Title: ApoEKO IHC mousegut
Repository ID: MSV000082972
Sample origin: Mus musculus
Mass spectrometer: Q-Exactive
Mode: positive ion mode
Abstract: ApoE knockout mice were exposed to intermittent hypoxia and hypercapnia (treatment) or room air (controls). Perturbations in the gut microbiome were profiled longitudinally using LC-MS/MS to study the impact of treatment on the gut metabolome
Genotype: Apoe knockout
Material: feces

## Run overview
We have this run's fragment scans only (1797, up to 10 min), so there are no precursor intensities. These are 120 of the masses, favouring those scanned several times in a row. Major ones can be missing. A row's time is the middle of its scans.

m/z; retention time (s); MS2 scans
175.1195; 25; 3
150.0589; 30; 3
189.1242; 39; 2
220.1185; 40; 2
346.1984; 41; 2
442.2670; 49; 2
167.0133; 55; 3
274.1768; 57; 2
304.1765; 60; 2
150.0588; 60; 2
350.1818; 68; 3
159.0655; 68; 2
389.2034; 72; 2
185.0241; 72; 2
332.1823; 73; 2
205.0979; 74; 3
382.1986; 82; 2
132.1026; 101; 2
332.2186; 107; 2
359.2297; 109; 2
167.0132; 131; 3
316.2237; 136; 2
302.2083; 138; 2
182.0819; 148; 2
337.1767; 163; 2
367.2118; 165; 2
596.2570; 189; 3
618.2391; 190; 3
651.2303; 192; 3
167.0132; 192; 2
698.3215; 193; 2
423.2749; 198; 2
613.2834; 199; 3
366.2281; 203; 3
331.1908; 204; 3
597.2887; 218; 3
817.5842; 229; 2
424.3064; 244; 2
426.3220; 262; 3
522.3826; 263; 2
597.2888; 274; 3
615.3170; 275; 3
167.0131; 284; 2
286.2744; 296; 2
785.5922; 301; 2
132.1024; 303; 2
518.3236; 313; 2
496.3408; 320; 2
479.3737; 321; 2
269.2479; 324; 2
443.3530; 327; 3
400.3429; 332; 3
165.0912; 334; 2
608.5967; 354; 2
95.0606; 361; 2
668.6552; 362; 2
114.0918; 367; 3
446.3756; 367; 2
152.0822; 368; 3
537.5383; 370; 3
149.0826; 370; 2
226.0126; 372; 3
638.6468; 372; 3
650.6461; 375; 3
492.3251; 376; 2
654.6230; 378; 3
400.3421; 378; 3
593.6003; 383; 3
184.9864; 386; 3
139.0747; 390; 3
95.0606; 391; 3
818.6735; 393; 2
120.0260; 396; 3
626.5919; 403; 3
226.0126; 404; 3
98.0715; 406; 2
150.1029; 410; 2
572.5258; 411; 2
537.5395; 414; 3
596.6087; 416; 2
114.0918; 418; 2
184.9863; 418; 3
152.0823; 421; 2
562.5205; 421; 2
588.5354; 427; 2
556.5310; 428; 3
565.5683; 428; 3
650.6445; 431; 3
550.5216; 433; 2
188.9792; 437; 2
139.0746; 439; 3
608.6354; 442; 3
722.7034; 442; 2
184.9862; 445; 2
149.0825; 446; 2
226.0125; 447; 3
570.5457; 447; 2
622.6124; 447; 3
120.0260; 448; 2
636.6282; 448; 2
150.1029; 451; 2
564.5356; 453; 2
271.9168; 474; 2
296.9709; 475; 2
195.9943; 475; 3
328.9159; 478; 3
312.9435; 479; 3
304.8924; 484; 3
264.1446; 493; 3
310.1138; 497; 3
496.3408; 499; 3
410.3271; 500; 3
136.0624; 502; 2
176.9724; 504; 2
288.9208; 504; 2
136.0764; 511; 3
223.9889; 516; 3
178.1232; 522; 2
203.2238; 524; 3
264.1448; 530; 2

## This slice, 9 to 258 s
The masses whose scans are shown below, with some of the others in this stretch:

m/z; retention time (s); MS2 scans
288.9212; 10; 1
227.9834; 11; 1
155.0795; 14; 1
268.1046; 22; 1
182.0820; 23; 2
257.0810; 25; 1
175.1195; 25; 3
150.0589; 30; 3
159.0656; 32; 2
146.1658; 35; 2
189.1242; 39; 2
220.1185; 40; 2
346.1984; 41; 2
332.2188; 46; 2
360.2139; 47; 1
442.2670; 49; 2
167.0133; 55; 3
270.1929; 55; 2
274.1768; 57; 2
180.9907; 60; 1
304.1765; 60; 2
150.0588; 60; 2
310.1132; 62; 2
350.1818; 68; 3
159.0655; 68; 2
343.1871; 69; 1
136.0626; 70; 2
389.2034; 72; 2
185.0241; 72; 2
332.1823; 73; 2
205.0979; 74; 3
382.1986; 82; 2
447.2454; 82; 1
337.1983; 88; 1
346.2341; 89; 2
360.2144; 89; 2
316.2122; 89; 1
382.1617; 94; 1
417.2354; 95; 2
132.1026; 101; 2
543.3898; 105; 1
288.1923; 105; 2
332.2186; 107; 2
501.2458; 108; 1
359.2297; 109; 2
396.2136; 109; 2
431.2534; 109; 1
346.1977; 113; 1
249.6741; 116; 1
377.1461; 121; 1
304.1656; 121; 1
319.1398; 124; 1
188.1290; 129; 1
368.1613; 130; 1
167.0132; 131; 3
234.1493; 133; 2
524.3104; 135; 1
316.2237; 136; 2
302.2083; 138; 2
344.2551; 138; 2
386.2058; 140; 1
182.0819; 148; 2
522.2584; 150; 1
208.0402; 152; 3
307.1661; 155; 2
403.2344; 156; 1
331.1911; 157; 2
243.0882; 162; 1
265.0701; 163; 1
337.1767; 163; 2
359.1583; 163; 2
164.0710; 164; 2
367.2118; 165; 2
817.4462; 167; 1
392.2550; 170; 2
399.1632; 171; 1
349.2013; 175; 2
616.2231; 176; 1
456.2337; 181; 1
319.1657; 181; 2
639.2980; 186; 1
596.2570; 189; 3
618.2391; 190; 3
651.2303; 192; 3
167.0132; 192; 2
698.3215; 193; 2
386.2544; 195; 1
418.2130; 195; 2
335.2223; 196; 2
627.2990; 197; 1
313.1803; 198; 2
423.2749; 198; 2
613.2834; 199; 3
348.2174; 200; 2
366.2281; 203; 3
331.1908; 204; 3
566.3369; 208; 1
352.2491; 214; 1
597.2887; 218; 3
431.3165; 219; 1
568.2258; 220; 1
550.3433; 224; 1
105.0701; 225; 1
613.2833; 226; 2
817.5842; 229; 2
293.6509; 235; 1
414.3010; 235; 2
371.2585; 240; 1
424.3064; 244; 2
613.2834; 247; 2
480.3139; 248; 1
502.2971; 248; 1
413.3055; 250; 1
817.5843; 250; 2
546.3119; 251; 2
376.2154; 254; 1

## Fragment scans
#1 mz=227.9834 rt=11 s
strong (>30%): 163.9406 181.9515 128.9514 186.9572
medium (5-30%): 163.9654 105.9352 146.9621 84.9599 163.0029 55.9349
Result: Likely inorganic or metal-containing ion.

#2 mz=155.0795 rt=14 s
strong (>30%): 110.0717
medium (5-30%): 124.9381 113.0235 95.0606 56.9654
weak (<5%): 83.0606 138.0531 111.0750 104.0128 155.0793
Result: Best ion formula, uncertain: C5H12N2NaO2+. May be an in-source fragment.

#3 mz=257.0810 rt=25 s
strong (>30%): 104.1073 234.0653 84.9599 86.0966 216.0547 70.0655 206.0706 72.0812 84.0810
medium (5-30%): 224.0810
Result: Reads as calcium adduct ion (CaC9H17N2O4+).

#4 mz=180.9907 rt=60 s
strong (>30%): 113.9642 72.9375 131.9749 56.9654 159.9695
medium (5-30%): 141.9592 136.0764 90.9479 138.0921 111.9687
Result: Likely inorganic or metal-containing ion.

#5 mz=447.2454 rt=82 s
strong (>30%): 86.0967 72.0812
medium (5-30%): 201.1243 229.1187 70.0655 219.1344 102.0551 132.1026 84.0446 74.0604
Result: C19H35N4O8+; most likely C19H34N4O8 as [M+H]+. No structure assigned.
Annotated peaks: 70.0655: C4H8N+; 72.0812: C4H10N+; 74.0604: C3H8NO+; 84.0446: C4H6NO+; 86.0967: C5H12N+; 102.0551: C4H8NO2+; 132.1026: C6H14NO2+; 201.1243: C9H17N2O3+; 219.1344: C9H19N2O4+; 229.1187: C10H17N2O4+

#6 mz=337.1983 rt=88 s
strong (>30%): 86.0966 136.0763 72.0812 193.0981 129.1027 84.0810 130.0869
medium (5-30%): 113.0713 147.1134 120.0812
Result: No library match. Formula candidates: C15H25N6O3+, score 0.11. Fragments with one fitting formula: 147.1134 C6H15N2O2+, 136.0763 C8H10NO+, 130.0869 C6H12NO2+, 129.1027 C6H13N2O+, 120.0812 C8H10N+, 113.0713 C5H9N2O+, 86.0966 C5H12N+, 84.0810 C5H10N+, 72.0812 C4H10N+.

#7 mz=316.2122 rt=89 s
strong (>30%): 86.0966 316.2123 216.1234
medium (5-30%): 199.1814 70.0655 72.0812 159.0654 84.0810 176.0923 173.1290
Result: Best ion formula, uncertain: C16H30NO5+. A better scan would help confirm this.
Possible structures for C16H29NO5 [M+H]+ (probability): COC(=O)CCC(=O)OCCN1C(C)(C)CC(O)CC1(C)C 0.24; C=C(CC(=O)OC)OOCCN1C(C)(C)CC(O)CC1(C)C 0.08; CC1(C)CC(O)CC(C)(C)N1CCOC(=O)CCCC(=O)O (in silico) 0.03; not listed 0.65
Annotated peaks: 70.0655: C4H8N+; 72.0812: C4H10N+; 84.0810: C5H10N+; 86.0966: C5H12N+; 159.0654: C7H11O4+ (loss of C9H19NO); 176.0923: C7H14NO4+ (loss of C9H16O); 216.1234: C10H18NO4+ (loss of C6H12O); 316.2123: precursor

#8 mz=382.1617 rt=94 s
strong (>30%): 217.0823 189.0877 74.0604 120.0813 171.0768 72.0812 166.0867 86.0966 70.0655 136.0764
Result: C17H24N3O7+; most likely C17H23N3O7 as [M+H]+. No structure assigned.
Possible structures for C17H23N3O7 [M+H]+ (probability): Thr-Asp-Phe, CC(O)C(N)C(=O)NC(CC(=O)O)C(=O)NC(Cc1ccccc1)C(=O)O 0.11; Asp-Thr-Phe, CC(O)C(NC(=O)C(N)CC(=O)O)C(=O)NC(Cc1ccccc1)C(=O)O 0.07; Glu-Ser-Phe, NC(CCC(=O)O)C(=O)NC(CO)C(=O)NC(Cc1ccccc1)C(=O)O 0.03; not listed 0.79
Annotated peaks: 70.0655: C4H8N+; 72.0812: C4H10N+; 74.0604: C3H8NO+; 86.0966: C5H12N+; 120.0813: C8H10N+; 136.0764: C8H10NO+; 166.0867: C9H12NO2+; 171.0768: C7H11N2O3+; 189.0877: C7H13N2O4+ (loss of C10H11NO3); 217.0823: C8H13N2O5+ (loss of C9H11NO2)

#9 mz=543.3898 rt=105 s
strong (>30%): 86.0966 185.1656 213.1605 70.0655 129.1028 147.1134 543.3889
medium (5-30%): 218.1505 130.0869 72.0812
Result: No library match. Formula: undetermined. Fragments with one fitting formula: 147.1134 C6H15N2O2+, 130.0869 C6H12NO2+, 129.1028 C6H13N2O+, 86.0966 C5H12N+, 72.0812 C4H10N+, 70.0655 C4H8N+.

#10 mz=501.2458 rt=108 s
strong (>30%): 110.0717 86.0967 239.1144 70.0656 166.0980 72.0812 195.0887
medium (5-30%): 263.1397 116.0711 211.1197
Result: C24H33N6O6+; most likely C24H32N6O6 as [M+H]+. No structure assigned. Likely class: Polypeptides.
Possible structures for C24H32N6O6 [M+H]+ (probability): CC(O)C(NC(=O)C(N)Cc1cnc[nH]1)C(=O)N1CCCC1C(=O)NC(Cc1ccccc1)C(=O)O (in silico) 0.21; not listed 0.79
Annotated peaks: 70.0656: C4H8N+; 72.0812: C4H10N+; 86.0967: C5H12N+; 110.0717: C5H8N3+; 116.0711: C5H10NO2+; 166.0980: C8H12N3O+; 195.0887: C8H11N4O2+; 211.1197: C9H15N4O2+; 239.1144: C10H15N4O3+; 263.1397: C14H19N2O3+

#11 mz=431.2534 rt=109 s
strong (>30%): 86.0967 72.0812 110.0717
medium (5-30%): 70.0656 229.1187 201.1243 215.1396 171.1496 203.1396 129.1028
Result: Tentatively CCC(C)C(N)C(=O)NC(C)C(=O)NC(C(=O)NC(CCC(=O)O)C(=O)O)C(C)C or a related isomer (C19H34N4O7, [M+H]+).
Annotated peaks: 70.0656: C4H8N+; 72.0812: C4H10N+; 86.0967: C5H12N+; 110.0717: C5H8N3+; 129.1028: C6H13N2O+; 171.1496: C9H19N2O+; 201.1243: C9H17N2O3+; 203.1396: C9H19N2O3+; 215.1396: C10H19N2O3+; 229.1187: C10H17N2O4+

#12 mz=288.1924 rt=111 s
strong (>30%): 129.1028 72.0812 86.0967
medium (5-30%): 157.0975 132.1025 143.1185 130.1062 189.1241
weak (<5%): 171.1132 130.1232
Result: C13H26N3O4+; most likely C13H25N3O4 as [M+H]+. No structure assigned. Likely class: Carboxylic acids and derivatives.
Possible structures for C13H25N3O4 [M+H]+ (probability): Gly-Val-Leu, CC(C)CC(NC(=O)C(NC(=O)CN)C(C)C)C(=O)O 0.32; Gly-Val-Ile, CCC(C)C(NC(=O)C(NC(=O)CN)C(C)C)C(=O)O 0.07; not listed 0.61
Annotated peaks: 72.0812: C4H10N+; 86.0967: C5H12N+; 129.1028: C6H13N2O+ (loss of C7H13NO3); 132.1025: C6H14NO2+ (loss of C7H12N2O2); 143.1185: C7H15N2O+ (loss of C6H11NO3); 157.0975: C7H13N2O2+ (loss of C6H13NO2); 189.1241: C8H17N2O3+ (loss of C5H9NO)

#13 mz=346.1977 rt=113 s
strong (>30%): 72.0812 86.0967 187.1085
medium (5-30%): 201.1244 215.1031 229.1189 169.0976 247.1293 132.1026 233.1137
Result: C15H28N3O6+; most likely C15H27N3O6 as [M+H]+. No structure assigned.
Possible structures for C15H27N3O6 [M+H]+ (probability): Val-Asp-Ile, CCC(C)C(NC(=O)C(CC(=O)O)NC(=O)C(N)C(C)C)C(=O)O 0.09; Val-Asp-Leu, CC(C)CC(NC(=O)C(CC(=O)O)NC(=O)C(N)C(C)C)C(=O)O 0.07; not listed 0.84
Annotated peaks: 72.0812: C4H10N+; 86.0967: C5H12N+; 132.1026: C6H14NO2+; 169.0976: C8H13N2O2+ (loss of C7H15NO4); 187.1085: C8H15N2O3+ (loss of C7H13NO3); 201.1244: C9H17N2O3+ (loss of C6H11NO3); 215.1031: C9H15N2O4+ (loss of C6H13NO2); 229.1189: C10H17N2O4+ (loss of C5H11NO2); 233.1137: C9H17N2O5+ (loss of C6H11NO); 247.1293: C10H19N2O5+ (loss of C5H9NO)

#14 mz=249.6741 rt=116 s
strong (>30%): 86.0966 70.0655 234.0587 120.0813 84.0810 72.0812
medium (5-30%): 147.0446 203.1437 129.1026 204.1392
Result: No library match. Formula: undetermined.

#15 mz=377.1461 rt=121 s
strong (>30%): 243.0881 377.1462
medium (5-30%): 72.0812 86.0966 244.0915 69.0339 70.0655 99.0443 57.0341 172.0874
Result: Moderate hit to Riboflavin, Cc1cc2nc3c(=O)[nH]c(=O)nc-3n(CC(O)C(O)C(O)CO)c2cc1C; C17H20N4O6 as [M+H]+. The formula is firmer than the structure.
Annotated peaks: 57.0341: C3H5O+; 69.0339: C4H5O+; 99.0443: C5H7O2+; 172.0874: C10H10N3+; 377.1462: precursor

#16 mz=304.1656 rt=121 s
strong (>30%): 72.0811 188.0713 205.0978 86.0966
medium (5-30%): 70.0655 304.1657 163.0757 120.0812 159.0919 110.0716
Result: Val-trp, C16H21N3O3, [M+H]+, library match (level 2). SMILES CC(C)C(N)C(=O)NC(Cc1c[nH]c2ccccc12)C(=O)O. Belongs to Carboxylic acids and derivatives.
Annotated peaks: 70.0655: C4H8N+; 72.0811: C4H10N+ valine immonium; 86.0966: C5H12N+; 110.0716: C5H8N3+ (loss of C11H14O3); 120.0812: C8H10N+ (loss of C8H12N2O3); 159.0919: C10H11N2+ tryptophan immonium; 163.0757: C10H11O2+ (loss of C6H11N3O); 188.0713: C11H10NO2+ from *C(Cc1c[nH]c2ccccc12)C(=O)O; 205.0978: C11H13N2O2+ from *NC(Cc1c[nH]c2ccccc12)C(=O)O; 304.1657: precursor

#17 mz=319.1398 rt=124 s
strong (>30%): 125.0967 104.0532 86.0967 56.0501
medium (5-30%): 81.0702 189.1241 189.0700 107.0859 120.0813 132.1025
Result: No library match. Formula: undetermined. Fragments with one fitting formula: 132.1025 C6H14NO2+, 125.0967 C8H13O+, 120.0813 C8H10N+, 107.0859 C8H11+, 86.0967 C5H12N+, 81.0702 C6H9+, 56.0501 C3H6N+.

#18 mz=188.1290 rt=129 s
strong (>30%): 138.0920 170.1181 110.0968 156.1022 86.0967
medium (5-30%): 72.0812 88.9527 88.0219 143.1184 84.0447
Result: C9H18NO3+; most likely C9H17NO3 as [M+H]+. No structure assigned.
Annotated peaks: 72.0812: C4H10N+ (loss of C5H8O3); 84.0447: C4H6NO+ (loss of C5H12O2); 86.0967: C5H12N+ (loss of C4H6O3); 110.0968: C7H12N+ (loss of C2H6O3); 138.0920: C8H12NO+; 156.1022: C8H14NO2+ (loss of CH4O); 170.1181: C9H16NO2+ (loss of H2O)

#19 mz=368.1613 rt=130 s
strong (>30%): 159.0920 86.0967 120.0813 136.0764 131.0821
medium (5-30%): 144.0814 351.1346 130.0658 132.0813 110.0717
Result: [M+H]+ of C20H21N3O4; probably Tryptophyltyrosine, NC(Cc1c[nH]c2ccccc12)C(=O)NC(Cc1ccc(O)cc1)C(=O)O or a near isomer. Likely class: Carboxylic acids and derivatives.
Annotated peaks: 86.0967: C5H12N+; 110.0717: C5H8N3+; 120.0813: C8H10N+; 130.0658: C9H8N+; 131.0821: C5H11N2O2+; 132.0813: C9H10N+; 136.0764: C8H10NO+; 144.0814: C10H10N+; 159.0920: C10H11N2+; 351.1346: C20H19N2O4+ (loss of NH3)

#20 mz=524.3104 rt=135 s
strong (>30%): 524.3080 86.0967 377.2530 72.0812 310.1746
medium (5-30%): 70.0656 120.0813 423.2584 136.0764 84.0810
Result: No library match. Formula: undetermined. Fragments with one fitting formula: 136.0764 C8H10NO+, 120.0813 C8H10N+, 86.0967 C5H12N+, 84.0810 C5H10N+, 72.0812 C4H10N+, 70.0656 C4H8N+.

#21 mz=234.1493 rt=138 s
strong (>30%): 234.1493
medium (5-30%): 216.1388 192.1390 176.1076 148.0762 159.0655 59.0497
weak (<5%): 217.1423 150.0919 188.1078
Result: Composition C14H20NO2+; not identified further.
Annotated peaks: 59.0497: C3H7O+ (loss of C11H13NO); 148.0762: C9H10NO+ (loss of C5H10O); 150.0919: C9H12NO+ (loss of C5H8O); 176.1076: C11H14NO+ (loss of C3H6O); 188.1078: C12H14NO+ (loss of C2H6O); 192.1390: C12H18NO+ (loss of C2H2O); 216.1388: C14H18NO+ (loss of H2O); 234.1493: precursor

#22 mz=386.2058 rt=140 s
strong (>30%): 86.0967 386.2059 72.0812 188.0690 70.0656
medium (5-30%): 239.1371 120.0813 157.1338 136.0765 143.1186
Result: C19H29N3NaO4+; most likely C19H29N3O4 as [M+Na]+. No structure assigned.
Possible structures for C19H29N3O4 [M+Na]+ (probability): Val-Val-Phe, CC(C)C(N)C(=O)NC(C(=O)NC(Cc1ccccc1)C(=O)O)C(C)C 0.48; not listed 0.52
Annotated peaks: 70.0656: C4H8N+; 72.0812: C4H10N+; 86.0967: C5H12N+; 120.0813: C8H10N+; 136.0765: C8H10NO+; 143.1186: C7H15N2O+; 157.1338: C8H17N2O+; 188.0690: C9H11NNaO2+ (loss of C10H18N2O2); 239.1371: C10H20N2NaO3+ (loss of C9H9NO); 386.2059: precursor

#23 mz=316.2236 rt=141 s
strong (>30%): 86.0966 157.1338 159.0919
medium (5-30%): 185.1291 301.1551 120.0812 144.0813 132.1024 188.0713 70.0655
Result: C15H30N3O4+; most likely C15H29N3O4 as [M+H]+. No structure assigned.
Annotated peaks: 70.0655: C4H8N+; 86.0966: C5H12N+; 120.0812: C8H10N+; 132.1024: C6H14NO2+ (loss of C9H16N2O2); 144.0813: C10H10N+; 157.1338: C8H17N2O+ (loss of C7H13NO3); 159.0919: C10H11N2+; 185.1291: C9H17N2O2+ (loss of C6H13NO2)

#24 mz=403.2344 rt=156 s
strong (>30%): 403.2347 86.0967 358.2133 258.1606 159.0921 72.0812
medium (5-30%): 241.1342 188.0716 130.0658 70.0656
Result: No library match. Formula candidates: C21H31N4O4+, score 0.49. Neutral losses: CH3NO to 358.2133. Fragments with one fitting formula: 159.0921 C10H11N2+, 130.0658 C9H8N+, 86.0967 C5H12N+, 72.0812 C4H10N+, 70.0656 C4H8N+.

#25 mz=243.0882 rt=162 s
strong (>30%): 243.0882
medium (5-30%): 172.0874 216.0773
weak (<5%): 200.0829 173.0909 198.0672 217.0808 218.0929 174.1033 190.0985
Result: C12H10N4O2, seen as [M+H]+. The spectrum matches lumichrome, Cc1cc2nc3nc(O)nc(O)c3nc2cc1C (MSI level 2). Compound class: Organoheterocyclic compounds > Pteridines and derivatives.
Annotated peaks: 172.0874: C10H10N3+ (loss of C2HNO2); 198.0672: C11H8N3O+ (loss of CH3NO); 200.0829: C11H10N3O+ (loss of HNCO); 216.0773: C11H10N3O2+ (loss of HCN); 243.0882: precursor

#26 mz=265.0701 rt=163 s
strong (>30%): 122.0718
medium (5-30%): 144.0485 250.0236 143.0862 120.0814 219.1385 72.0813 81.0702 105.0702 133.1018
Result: Elutes with scan 25, and together they fit one molecule, C12H10N4O2, as [M+H]+ there and [M+Na]+ here. [M+Na]+ of C12H10N4O2; best candidate, uncertain: lumichrome, Cc1cc2nc3[nH]c(=O)[nH]c(=O)c3nc2cc1C. Likely class: Pteridines and derivatives. Another ion of the same compound would help confirm this.
Annotated peaks: 105.0702: C8H9+ (loss of C4HN4NaO2); 122.0718: C6H8N3+ (loss of C6H2NNaO2)

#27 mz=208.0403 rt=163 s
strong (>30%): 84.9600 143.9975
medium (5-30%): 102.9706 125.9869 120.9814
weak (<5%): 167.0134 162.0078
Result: Reads as calcium adduct ion (CaC7H10N3O2+).

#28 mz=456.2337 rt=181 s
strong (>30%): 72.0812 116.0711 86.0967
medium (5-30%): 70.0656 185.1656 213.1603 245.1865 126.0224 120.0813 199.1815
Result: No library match. Formula candidates: C21H34N3O8+, score 0.12. Fragments with one fitting formula: 120.0813 C8H10N+, 116.0711 C5H10NO2+, 86.0967 C5H12N+, 72.0812 C4H10N+, 70.0656 C4H8N+.

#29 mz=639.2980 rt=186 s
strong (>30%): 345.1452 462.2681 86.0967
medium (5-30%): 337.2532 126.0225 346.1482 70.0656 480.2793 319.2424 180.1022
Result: Best ion formula, uncertain: C28H51N2O10S2+.
Annotated peaks: 70.0656: C4H8N+; 86.0967: C5H12N+; 126.0225: C2H8NO3S+; 180.1022: C10H14NO2+; 462.2681: C26H40NO4S+; 480.2793: C26H42NO5S+

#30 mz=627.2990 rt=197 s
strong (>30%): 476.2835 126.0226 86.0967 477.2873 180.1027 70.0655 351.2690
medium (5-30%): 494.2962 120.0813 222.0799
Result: C27H51N2O10S2+; most likely C27H47NO10S2 as [M+NH4]+. No structure assigned.
Annotated peaks: 70.0655: C4H8N+; 86.0967: C5H12N+; 120.0813: C8H10N+; 126.0226: C2H8NO3S+; 180.1027: C10H14NO2+; 222.0799: C8H16NO4S+

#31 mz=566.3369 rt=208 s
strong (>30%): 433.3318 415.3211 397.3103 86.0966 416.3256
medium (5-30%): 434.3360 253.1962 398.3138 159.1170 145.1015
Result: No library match. Formula: undetermined. Fragments with one fitting formula: 159.1170 C12H15+, 145.1015 C11H13+, 86.0966 C5H12N+.

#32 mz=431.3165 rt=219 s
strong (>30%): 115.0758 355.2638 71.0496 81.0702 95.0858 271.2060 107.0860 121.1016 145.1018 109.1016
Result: Precursor ion composition C27H43O4+; no structure assigned.
Annotated peaks: 71.0496: C4H7O+; 81.0702: C6H9+; 95.0858: C7H11+; 107.0860: C8H11+; 109.1016: C8H13+; 115.0758: C6H11O2+; 121.1016: C9H13+; 145.1018: C11H13+; 271.2060: C19H27O+ (loss of C8H16O3); 355.2638: C24H35O2+ (loss of C3H8O2)

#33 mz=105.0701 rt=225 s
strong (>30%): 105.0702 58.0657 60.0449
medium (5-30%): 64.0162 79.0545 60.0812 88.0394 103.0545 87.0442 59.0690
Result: Best ion formula, uncertain: C8H9+. May be an in-source fragment.

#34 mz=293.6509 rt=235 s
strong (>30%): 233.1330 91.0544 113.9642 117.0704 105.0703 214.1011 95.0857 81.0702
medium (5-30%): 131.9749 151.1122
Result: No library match. Formula: undetermined. Fragments with one fitting formula: 91.0544 C7H7+, 81.0702 C6H9+.

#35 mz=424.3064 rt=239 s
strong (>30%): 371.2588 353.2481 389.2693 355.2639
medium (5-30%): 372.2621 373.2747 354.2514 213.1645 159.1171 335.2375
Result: [M+NH4]+ of C24H38O5; probably 3-alpha-7-beta-12-keto, CC(CCC(=O)O)C1CCC2C3C(O)CC4CC(O)CCC4(C)C3CC(=O)C12C or a near isomer. Likely class: Steroids and steroid derivatives.
Possible structures for C24H38O5 [M+NH4]+ (probability): 3-alpha-7-beta-12-keto, CC(CCC(=O)O)C1CCC2C3C(O)CC4CC(O)CCC4(C)C3CC(=O)C12C 0.46; CC(CCC(=O)O)C1CCC2C3CCC4CC(O)CCC4(C)C3CC(=O)OC12C 0.08; CC(CCC(=O)O)C1CCC2C3CCC4CC(O)CCC4(C)C3C(O)C(=O)C12C 0.06; 3alpha,9alpha-Dihydroxy-11-oxo-5beta-cholan-24-oic Acid, CC(CCC(=O)O)C1CCC2C3CCC4CC(O)CCC4(C)C3(O)C(=O)CC12C 0.04; CC(CCC(=O)O)C1CCC2C3CC(O)C4CC(O)CCC4(C)C3CC(=O)C12C 0.04; not listed 0.32
Annotated peaks: 159.1171: C12H15+; 213.1645: C16H21+; 335.2375: C24H31O+; 353.2481: C24H33O2+; 371.2588: C24H35O3+ (loss of 2 H2O + NH3); 389.2693: C24H37O4+ (loss of H2O + NH3)

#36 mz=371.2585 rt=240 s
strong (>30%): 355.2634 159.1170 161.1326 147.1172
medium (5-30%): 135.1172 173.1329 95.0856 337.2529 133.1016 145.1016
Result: Appears at about the same time as scan 35, and the two masses fit one molecule, C24H38O5, as [M+NH4]+ there and [M+H-2H2O]+ here. The ion is then C24H35O3+.
Annotated peaks: 95.0856: C7H11+; 133.1016: C10H13+; 135.1172: C10H15+; 145.1016: C11H13+; 147.1172: C11H15+; 159.1170: C12H15+; 161.1326: C12H17+; 173.1329: C13H17+ (loss of C11H18O3)

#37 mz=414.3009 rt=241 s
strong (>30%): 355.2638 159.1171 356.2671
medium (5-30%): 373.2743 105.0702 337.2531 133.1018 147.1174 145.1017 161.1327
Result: Tentatively Glycoursodeoxycholic acid, CC(CCC(=O)NCC(=O)O)C1CCC2C3C(O)CC4CC(O)CCC4(C)C3CCC12C or a related isomer (C26H43NO5, [M+H-2H2O]+). Likely class: Steroids and steroid derivatives.
Possible structures (probability): Glycoursodeoxycholic acid, CC(CCC(=O)NCC(=O)O)C1CCC2C3C(O)CC4CC(O)CCC4(C)C3CCC12C as [M+H-2H2O]+ 0.20; Glycohyodeoxycholic acid, CC(CCC(=O)NCC(=O)O)C1CCC2C3CC(O)C4CC(O)CCC4(C)C3CCC12C as [M+H-2H2O]+ 0.08; CC(CCC(=O)O)C1CCC2C3C(O)CC4CC(OC(=O)CN)CCC4(C)C3CCC12C as [M+H-2H2O]+ 0.07; CC(CCC(=O)NCC(=O)O)C1CCC2C3CC=C4CC(O)CCC4(C)C3CCC12C as [M+H-H2O]+ 0.04; not listed 0.61
Annotated peaks: 105.0702: C8H9+; 133.1018: C10H13+; 145.1017: C11H13+; 147.1174: C11H15+; 159.1171: C12H15+; 161.1327: C12H17+; 337.2531: C24H33O+ (loss of C2H7NO2); 355.2638: C24H35O2+ (loss of C2H5NO); 373.2743: C24H37O3+ (loss of C2H3N)

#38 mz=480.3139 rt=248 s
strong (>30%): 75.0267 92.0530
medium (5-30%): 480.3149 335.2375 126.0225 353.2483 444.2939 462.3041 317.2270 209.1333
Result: Tentatively CSCCNC(=O)CCC(C)C1CCC2C3C(=O)CC4CC(O)CCC4(C)C3CC(O)C12C or a related isomer (C27H45NO4S, [M+H]+). Likely class: Steroids and steroid derivatives.
Possible structures for C27H45NO4S [M+H]+ (probability): CSCCNC(=O)CCC(C)C1CCC2C3C(=O)CC4CC(O)CCC4(C)C3CC(O)C12C 0.32; not listed 0.68
Annotated peaks: 75.0267: C3H7S+; 92.0530: C3H10NS+; 126.0225: C2H8NO3S+; 209.1333: C16H17+; 317.2270: C24H29+; 335.2375: C24H31O+; 353.2483: C24H33O2+; 444.2939: C27H42NO2S+ (loss of 2 H2O); 462.3041: C27H44NO3S+ (loss of H2O); 480.3149: precursor

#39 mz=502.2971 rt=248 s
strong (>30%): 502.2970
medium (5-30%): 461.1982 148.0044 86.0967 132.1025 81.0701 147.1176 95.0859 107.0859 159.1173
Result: Comes out with scan 38, and the two masses fit one molecule, C27H45NO4S, as [M+H]+ there and [M+Na]+ here. Without that clue: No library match. Formula: undetermined. Fragments with one fitting formula: 159.1173 C12H15+, 147.1176 C11H15+, 132.1025 C6H14NO2+, 107.0859 C8H11+, 95.0859 C7H11+, 86.0967 C5H12N+, 81.0701 C6H9+.

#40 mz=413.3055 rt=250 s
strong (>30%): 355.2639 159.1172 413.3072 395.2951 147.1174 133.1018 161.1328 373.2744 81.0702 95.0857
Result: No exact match. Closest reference: 9-acetyl-17-hydroxy-10,14-dimethyl-20-oxahexacyclo[11.9.0.0<2,10>.0<4,9>.0<14, 19>.0<19,21>]docosane, CC(=O)C12CCCCC1CC1C3CC4OC45CC(O)CCC5(C)C3CCC12C ([M+H-H2O]+ 369.2788), shifted by +44.0262 (+C2H4O). That gives C27H41O3+. Treat the relationship as a lead only.
Annotated peaks: 81.0702: C6H9+; 95.0857: C7H11+; 133.1018: C10H13+; 147.1174: C11H15+; 159.1172: C12H15+; 161.1328: C12H17+; 395.2951: C27H39O2+ (loss of H2O); 413.3072: precursor

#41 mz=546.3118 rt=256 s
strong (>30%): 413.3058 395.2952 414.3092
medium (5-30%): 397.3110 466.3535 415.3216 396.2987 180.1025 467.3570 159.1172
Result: Best ion formula, uncertain: C27H48NO8S+. A better scan would help confirm this.

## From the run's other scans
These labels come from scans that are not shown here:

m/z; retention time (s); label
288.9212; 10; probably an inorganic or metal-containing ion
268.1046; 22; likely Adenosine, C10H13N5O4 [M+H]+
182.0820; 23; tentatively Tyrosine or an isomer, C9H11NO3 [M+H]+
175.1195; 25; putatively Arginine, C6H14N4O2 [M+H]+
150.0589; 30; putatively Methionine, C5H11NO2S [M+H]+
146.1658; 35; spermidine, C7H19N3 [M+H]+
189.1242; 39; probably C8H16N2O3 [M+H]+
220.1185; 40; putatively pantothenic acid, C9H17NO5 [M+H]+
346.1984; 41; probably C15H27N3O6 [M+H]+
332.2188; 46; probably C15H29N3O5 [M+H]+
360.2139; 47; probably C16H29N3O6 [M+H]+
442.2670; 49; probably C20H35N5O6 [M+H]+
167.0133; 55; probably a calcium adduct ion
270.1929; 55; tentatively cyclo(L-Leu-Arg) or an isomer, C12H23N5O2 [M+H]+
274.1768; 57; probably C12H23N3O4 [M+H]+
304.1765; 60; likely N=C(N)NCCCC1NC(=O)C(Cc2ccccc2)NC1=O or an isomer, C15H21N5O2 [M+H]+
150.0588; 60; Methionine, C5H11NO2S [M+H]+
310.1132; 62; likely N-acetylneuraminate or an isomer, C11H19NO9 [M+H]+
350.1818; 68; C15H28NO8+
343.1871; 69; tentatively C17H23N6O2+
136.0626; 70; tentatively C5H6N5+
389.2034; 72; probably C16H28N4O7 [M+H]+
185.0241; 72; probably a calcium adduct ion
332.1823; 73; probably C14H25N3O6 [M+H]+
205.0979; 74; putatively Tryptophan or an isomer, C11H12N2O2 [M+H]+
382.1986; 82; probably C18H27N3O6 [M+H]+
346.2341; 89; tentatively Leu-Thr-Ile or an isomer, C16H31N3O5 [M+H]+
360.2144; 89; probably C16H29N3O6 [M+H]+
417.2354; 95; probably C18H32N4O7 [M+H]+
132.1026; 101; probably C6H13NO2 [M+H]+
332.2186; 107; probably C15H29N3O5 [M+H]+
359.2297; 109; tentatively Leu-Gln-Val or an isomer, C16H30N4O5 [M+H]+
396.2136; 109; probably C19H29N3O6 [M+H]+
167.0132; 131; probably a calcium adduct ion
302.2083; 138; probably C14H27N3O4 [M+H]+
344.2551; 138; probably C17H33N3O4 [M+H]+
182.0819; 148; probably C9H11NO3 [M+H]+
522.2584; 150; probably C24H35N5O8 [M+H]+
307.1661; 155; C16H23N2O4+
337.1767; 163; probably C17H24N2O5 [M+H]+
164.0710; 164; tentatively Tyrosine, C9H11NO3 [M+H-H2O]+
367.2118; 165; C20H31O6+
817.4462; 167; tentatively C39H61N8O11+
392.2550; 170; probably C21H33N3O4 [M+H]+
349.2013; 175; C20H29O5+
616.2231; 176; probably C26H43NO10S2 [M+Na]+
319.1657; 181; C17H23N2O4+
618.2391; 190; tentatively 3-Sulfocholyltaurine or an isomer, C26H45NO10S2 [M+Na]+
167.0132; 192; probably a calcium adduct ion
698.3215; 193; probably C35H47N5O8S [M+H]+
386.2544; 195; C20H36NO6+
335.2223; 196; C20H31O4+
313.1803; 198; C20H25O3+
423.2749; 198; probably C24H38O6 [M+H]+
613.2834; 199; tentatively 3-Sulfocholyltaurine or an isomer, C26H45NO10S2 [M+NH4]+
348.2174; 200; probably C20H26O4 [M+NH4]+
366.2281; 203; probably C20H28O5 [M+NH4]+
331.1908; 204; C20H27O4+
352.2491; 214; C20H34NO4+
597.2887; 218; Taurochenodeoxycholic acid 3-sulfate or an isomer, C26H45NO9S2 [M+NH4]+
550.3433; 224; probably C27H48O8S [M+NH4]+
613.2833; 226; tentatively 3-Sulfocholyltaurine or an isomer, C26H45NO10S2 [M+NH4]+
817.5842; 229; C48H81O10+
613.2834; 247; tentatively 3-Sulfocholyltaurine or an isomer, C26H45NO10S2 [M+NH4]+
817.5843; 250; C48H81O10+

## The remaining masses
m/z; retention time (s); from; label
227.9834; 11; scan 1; probably an inorganic or metal-containing ion
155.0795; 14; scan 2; tentatively C5H12N2NaO2+
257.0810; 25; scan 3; probably a calcium adduct ion
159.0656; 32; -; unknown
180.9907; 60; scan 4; probably an inorganic or metal-containing ion
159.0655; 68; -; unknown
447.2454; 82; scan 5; probably C19H34N4O8 [M+H]+
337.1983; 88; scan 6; unknown
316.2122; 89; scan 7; tentatively C16H30NO5+
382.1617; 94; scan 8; probably C17H23N3O7 [M+H]+
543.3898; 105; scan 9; unknown
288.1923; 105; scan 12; probably C13H25N3O4 [M+H]+
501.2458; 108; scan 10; probably C24H32N6O6 [M+H]+
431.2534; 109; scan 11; tentatively CCC(C)C(N)C(=O)NC(C)C(=O)NC(C(=O)NC(CCC(=O)O)C(=O)O)C(C)C or an isomer, C19H34N4O7 [M+H]+
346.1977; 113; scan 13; probably C15H27N3O6 [M+H]+
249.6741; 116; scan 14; unknown
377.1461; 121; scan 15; tentatively Riboflavin or an isomer, C17H20N4O6 [M+H]+
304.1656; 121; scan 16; putatively Val-trp, C16H21N3O3 [M+H]+
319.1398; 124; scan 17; unknown
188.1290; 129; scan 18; probably C9H17NO3 [M+H]+
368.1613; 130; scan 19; likely Tryptophyltyrosine or an isomer, C20H21N3O4 [M+H]+
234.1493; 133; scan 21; C14H20NO2+
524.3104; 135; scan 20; unknown
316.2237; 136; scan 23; probably C15H29N3O4 [M+H]+
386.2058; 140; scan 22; probably C19H29N3O4 [M+Na]+
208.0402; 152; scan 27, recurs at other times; probably a calcium adduct ion (perhaps background, or a peak's tail)
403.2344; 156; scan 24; unknown
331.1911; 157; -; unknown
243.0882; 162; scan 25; putatively lumichrome, C12H10N4O2 [M+H]+
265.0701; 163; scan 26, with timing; probably [M+Na]+ of the molecule that gives 243.0882 (putatively lumichrome)
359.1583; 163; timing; probably [M+Na]+ of the molecule that gives 337.1767 (C17H24N2O5)
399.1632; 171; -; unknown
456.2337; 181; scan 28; unknown
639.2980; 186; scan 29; tentatively C28H51N2O10S2+
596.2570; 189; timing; probably [M+H]+ of the molecule that gives 618.2391 (tentatively 3-Sulfocholyltaurine or an isomer)
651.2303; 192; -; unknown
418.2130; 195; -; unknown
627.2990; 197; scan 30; probably C27H47NO10S2 [M+NH4]+
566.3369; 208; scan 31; unknown
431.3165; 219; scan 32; C27H43O4+
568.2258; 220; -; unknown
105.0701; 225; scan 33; tentatively C8H9+
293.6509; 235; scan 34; unknown
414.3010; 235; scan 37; tentatively Glycoursodeoxycholic acid or an isomer, C26H43NO5 [M+H-2H2O]+
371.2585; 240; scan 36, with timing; probably [M+H-2H2O]+ of the molecule that gives 424.3064 (likely 3-alpha-7-beta-12-keto or an isomer)
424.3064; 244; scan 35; likely 3-alpha-7-beta-12-keto or an isomer, C24H38O5 [M+NH4]+
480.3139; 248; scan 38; tentatively CSCCNC(=O)CCC(C)C1CCC2C3C(=O)CC4CC(O)CCC4(C)C3CC(O)C12C or an isomer, C27H45NO4S [M+H]+
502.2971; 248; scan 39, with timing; probably [M+Na]+ of the molecule that gives 480.3139 (C27H45NO4S)
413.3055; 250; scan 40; C27H41O3+
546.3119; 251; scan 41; tentatively C27H48NO8S+
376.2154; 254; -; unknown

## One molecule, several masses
- At 162 s, 2 masses probably come from one molecule, putatively lumichrome (C12H10N4O2): 243.0882 [M+H]+ and 265.0701 [M+Na]+.
- At 163 s, 2 masses probably come from one molecule, C17H24N2O5: 337.1767 [M+H]+ and 359.1583 [M+Na]+.
- At 190 s, 2 masses probably come from one molecule, tentatively 3-Sulfocholyltaurine or an isomer (C26H45NO10S2): 618.2391 [M+Na]+ and 596.2570 [M+H]+.
- At 244 s, 2 masses probably come from one molecule, likely 3-alpha-7-beta-12-keto or an isomer (C24H38O5): 424.3064 [M+NH4]+ and 371.2585 [M+H-2H2O]+.
- At 248 s, 2 masses probably come from one molecule, tentatively CSCCNC(=O)CCC(C)C1CCC2C3C(=O)CC4CC(O)CCC4(C)C3CC(O)C12C or an isomer (C27H45NO4S): 480.3139 [M+H]+ and 502.2971 [M+Na]+.